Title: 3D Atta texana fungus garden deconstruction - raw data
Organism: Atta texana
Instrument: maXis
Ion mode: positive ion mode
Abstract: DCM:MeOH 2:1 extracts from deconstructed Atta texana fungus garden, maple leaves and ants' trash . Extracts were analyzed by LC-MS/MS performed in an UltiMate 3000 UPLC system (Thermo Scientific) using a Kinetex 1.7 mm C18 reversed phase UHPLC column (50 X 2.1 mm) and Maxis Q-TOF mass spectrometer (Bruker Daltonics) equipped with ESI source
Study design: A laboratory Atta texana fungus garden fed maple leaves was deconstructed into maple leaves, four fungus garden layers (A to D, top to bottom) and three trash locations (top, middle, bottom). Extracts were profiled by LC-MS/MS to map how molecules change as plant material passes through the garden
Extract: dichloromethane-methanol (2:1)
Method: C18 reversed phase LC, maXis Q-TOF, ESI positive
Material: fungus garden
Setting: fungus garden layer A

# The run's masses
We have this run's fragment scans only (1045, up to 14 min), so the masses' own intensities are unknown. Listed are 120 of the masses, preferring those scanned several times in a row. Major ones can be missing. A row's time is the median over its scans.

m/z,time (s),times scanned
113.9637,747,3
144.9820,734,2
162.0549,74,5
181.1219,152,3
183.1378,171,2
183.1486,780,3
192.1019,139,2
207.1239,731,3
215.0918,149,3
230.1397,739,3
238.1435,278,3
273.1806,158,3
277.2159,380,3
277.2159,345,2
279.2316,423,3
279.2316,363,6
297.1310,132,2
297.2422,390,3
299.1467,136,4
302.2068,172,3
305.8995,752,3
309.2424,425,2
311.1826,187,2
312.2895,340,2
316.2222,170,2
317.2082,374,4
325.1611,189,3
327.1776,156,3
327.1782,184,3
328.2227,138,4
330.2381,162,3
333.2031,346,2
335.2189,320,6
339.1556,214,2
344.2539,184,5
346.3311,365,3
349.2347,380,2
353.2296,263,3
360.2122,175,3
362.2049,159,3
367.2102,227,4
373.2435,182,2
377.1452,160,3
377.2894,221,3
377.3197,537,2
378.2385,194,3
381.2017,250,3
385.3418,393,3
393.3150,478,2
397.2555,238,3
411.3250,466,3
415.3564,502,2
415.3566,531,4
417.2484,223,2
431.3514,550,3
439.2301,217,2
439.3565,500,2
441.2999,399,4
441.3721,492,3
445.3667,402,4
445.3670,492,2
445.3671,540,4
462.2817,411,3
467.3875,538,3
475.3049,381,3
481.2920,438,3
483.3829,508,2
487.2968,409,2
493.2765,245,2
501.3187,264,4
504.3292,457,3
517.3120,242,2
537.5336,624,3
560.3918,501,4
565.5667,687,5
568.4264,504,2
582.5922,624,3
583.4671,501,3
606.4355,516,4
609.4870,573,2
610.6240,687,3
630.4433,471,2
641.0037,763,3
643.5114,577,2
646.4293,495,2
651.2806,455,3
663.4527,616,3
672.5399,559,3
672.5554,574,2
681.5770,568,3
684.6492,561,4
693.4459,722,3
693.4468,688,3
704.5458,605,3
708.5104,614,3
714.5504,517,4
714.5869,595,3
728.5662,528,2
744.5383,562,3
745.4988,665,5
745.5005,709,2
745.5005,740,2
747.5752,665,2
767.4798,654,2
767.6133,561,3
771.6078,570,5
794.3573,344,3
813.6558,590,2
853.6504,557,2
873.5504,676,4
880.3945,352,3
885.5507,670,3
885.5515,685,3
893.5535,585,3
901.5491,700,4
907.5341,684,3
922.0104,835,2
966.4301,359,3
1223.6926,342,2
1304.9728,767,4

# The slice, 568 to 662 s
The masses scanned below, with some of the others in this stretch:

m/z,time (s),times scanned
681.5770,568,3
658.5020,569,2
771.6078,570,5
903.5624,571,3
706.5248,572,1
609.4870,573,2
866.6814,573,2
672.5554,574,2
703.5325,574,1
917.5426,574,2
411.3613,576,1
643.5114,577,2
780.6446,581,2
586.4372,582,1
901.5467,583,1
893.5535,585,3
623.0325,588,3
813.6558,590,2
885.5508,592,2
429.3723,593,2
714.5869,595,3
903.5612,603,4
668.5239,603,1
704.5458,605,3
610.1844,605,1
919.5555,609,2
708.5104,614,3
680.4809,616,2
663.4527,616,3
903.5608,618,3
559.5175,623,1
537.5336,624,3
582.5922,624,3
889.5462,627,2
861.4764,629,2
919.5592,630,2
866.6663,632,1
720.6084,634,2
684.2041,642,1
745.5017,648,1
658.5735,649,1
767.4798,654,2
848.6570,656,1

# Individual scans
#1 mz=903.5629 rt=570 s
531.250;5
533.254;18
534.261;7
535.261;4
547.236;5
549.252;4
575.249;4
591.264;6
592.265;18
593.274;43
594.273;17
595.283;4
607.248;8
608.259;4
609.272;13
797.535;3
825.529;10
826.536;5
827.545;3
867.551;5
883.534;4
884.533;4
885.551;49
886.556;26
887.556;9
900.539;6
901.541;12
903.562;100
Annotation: Ion C55H75N4O7+, likely [M+H]+ of C55H74N4O7; structure open. Confidence 0.79.

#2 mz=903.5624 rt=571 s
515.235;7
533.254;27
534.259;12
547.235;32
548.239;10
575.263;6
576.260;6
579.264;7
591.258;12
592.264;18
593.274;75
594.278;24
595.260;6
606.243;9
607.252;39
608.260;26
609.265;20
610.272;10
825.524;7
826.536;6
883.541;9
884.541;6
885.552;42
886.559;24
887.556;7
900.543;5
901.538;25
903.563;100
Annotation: Ion C55H75N4O7+, likely [M+H]+ of C55H74N4O7; structure open. Confidence 0.79.

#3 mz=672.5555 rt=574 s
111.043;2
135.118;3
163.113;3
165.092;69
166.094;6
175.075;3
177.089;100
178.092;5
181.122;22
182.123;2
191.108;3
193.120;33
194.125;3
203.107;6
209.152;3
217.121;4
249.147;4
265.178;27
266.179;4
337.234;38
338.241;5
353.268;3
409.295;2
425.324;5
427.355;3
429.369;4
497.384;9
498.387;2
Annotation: Tentative composition C42H74NO5+. A better scan would help confirm this.

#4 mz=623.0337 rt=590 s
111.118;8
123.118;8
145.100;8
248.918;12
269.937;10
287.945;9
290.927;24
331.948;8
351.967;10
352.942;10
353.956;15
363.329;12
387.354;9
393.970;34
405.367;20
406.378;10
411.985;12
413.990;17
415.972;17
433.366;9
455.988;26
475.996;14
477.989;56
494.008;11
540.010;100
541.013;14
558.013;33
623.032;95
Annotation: Low-mass fragments fit 145.100 C11H13+, 123.118 C9H15+.

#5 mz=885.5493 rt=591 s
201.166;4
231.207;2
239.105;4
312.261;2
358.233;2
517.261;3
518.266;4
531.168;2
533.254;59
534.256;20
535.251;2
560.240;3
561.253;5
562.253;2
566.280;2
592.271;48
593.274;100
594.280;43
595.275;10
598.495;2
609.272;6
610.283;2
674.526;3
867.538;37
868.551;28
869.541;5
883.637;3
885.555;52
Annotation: Tentative composition C55H73N4O6+. A better scan would help confirm this. Confidence 0.82.

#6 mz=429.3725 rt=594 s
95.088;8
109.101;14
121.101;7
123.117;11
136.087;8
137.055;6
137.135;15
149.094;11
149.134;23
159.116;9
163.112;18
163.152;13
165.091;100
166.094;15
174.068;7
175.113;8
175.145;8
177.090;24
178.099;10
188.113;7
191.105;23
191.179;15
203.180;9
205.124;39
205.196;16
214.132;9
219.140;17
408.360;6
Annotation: Composition C29H49O2+; not identified further.

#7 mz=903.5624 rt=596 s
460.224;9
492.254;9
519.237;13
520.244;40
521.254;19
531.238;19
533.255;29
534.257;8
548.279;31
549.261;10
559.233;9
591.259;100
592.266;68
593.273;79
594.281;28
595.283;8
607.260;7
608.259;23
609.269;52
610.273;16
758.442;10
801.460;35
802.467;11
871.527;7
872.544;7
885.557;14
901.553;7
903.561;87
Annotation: Ion C55H75N4O7+, likely [M+H]+ of C55H74N4O7; structure open. Confidence 0.82.

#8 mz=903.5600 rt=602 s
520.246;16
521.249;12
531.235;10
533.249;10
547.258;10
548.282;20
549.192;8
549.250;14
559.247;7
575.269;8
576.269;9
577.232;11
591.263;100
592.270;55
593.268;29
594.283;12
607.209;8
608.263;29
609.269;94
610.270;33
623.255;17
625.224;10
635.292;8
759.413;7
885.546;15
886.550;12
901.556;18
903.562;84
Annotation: Tentative composition C55H75N4O7+. A better scan would help confirm this. Confidence 0.81.

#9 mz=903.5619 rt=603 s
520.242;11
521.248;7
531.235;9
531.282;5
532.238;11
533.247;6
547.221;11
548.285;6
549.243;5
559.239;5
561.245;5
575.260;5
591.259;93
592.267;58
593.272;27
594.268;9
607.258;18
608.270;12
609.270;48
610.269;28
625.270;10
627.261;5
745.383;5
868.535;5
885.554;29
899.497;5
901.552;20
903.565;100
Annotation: Ion C55H75N4O7+, likely [M+H]+ of C55H74N4O7; structure open. Confidence 0.84.

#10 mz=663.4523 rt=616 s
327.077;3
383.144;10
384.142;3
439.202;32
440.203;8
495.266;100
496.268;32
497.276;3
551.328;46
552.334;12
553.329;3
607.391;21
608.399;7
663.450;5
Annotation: Neutral formula C42H63O4P ([M+H]+); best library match Tris(2,4-di-tert-butylphenyl)phosphate, SMILES CC(C)(C)c1ccc(OP(=O)(Oc2ccc(C(C)(C)C)cc2C(C)(C)C)Oc2ccc(C(C)(C)C)cc2C(C)(C)C)c(C(C)(C)C)c1. No standard was run, so an isomer is possible.

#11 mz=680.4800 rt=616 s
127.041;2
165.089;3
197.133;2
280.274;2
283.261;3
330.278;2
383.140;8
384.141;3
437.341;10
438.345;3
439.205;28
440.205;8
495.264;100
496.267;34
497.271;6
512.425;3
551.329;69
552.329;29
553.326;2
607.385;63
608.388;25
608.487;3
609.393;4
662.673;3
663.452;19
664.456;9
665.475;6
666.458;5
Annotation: Appears at about the same time as scan 10, and together they fit one molecule, C42H63O4P, as [M+H]+ there and [M+NH4]+ here. So this ion is probably C42H67NO4P+.

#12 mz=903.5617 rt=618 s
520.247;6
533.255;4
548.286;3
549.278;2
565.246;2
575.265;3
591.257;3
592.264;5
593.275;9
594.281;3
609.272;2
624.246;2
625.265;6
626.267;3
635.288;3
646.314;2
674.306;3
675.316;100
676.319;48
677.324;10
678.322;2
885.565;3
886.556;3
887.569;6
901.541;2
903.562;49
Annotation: Tentative composition C55H75N4O7+. A better scan would help confirm this. Confidence 0.80.

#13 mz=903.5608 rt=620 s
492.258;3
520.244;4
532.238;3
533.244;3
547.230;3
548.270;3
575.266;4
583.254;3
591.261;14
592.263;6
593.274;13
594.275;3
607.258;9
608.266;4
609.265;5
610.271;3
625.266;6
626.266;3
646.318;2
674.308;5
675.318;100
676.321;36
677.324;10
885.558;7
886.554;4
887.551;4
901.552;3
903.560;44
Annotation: Tentative composition C55H75N4O7+. A better scan would help confirm this. Confidence 0.80.

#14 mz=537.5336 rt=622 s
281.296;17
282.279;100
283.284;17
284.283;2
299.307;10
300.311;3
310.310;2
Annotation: [M+H]+ of C34H68N2O2; a weak lead is N-[2-(hexadecanoylamino)ethyl]hexadecanamide, CCCCCCCCCCCCCCCC(=O)NCCNC(=O)CCCCCCCCCCCCCCC or something close to it. Confidence 0.68. Class: Fatty Acyls.

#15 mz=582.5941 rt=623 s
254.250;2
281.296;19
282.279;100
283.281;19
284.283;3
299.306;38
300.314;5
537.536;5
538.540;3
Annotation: [M+NH4]+ of C36H72N2O2; probably N-[2-(hexadecanoylamino)ethyl]octadecanamide, CCCCCCCCCCCCCCCCCC(=O)NCCNC(=O)CCCCCCCCCCCCCCC or a near isomer. Confidence 0.71.

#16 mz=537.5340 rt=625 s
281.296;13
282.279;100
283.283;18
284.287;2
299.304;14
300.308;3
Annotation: [M+H]+ of C34H68N2O2; a weak lead is N-[2-(hexadecanoylamino)ethyl]hexadecanamide, CCCCCCCCCCCCCCCC(=O)NCCNC(=O)CCCCCCCCCCCCCCC or something close to it. Confidence 0.68. Class: Fatty Acyls.

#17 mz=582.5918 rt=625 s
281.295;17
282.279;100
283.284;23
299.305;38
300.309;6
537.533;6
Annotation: [M+NH4]+ of C36H72N2O2; probably N-[2-(hexadecanoylamino)ethyl]octadecanamide, CCCCCCCCCCCCCCCCCC(=O)NCCNC(=O)CCCCCCCCCCCCCCC or a near isomer. Confidence 0.71.

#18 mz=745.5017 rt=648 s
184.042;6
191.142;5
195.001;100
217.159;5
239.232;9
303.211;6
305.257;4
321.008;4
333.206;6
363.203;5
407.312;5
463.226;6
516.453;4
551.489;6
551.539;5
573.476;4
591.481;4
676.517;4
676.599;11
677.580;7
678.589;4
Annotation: Composition C38H75NaO10P+; not identified further. A better scan would help confirm this.

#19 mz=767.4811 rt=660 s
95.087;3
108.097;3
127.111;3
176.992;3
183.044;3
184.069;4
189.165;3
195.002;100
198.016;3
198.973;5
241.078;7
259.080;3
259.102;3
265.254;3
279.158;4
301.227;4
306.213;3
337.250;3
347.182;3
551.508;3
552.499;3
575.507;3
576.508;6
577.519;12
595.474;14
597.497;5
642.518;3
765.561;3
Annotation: Ion C40H73NaO10P+, likely [M+Na]+ of C40H73O10P; structure open. Confidence 0.75.

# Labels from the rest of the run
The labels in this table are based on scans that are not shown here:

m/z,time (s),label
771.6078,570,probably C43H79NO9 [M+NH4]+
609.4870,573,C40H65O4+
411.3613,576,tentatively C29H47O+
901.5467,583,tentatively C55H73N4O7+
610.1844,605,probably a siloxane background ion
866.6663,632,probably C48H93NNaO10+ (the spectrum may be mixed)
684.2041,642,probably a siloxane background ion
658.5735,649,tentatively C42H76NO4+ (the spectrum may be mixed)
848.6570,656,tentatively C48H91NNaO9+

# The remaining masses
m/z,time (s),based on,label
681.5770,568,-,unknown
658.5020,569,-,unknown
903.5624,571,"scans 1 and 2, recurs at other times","probably C55H74N4O7 [M+H]+ (perhaps background, or a peak's tail)"
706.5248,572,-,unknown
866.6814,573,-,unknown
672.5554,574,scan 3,tentatively C42H74NO5+
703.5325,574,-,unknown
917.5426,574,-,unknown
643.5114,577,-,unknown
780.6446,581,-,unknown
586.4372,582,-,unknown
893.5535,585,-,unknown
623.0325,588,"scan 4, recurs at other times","unknown (perhaps background, or a peak's tail)"
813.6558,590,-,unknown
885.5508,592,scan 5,tentatively C55H73N4O6+
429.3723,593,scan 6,probably C29H49O2+
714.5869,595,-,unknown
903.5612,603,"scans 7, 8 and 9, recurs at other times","probably C55H74N4O7 [M+H]+ (perhaps background, or a peak's tail)"
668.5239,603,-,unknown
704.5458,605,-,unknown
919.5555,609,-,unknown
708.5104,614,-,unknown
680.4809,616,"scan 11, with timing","probably [M+NH4]+ of the molecule that gives 663.4527 (putatively Tris(2,4-di-tert-butylphenyl)phosphate), usually a lab contaminant"
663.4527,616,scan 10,"putatively Tris(2,4-di-tert-butylphenyl)phosphate, C42H63O4P [M+H]+, usually a lab contaminant"
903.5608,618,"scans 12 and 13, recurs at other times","tentatively C55H75N4O7+ (perhaps background, or a peak's tail)"
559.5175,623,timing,"probably [M+Na]+ of the molecule that gives 537.5336 (tentatively N-[2-(hexadecanoylamino)ethyl]hexadecanamide or an isomer), usually a lab contaminant"
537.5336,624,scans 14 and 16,"tentatively N-[2-(hexadecanoylamino)ethyl]hexadecanamide or an isomer, C34H68N2O2 [M+H]+, usually a lab contaminant"
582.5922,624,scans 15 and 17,"likely N-[2-(hexadecanoylamino)ethyl]octadecanamide or an isomer, C36H72N2O2 [M+NH4]+, usually a lab contaminant"
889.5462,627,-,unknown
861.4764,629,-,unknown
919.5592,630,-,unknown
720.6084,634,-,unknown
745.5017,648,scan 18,probably C38H75NaO10P+
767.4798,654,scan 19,probably C40H73O10P [M+Na]+

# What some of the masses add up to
- At 616 s, 2 masses probably come from one molecule, putatively Tris(2,4-di-tert-butylphenyl)phosphate (C42H63O4P), usually a lab contaminant: 663.4527 [M+H]+ and 680.4809 [M+NH4]+.
- At 624 s, 2 masses probably come from one molecule, tentatively N-[2-(hexadecanoylamino)ethyl]hexadecanamide or an isomer (C34H68N2O2), usually a lab contaminant: 537.5336 [M+H]+ and 559.5175 [M+Na]+.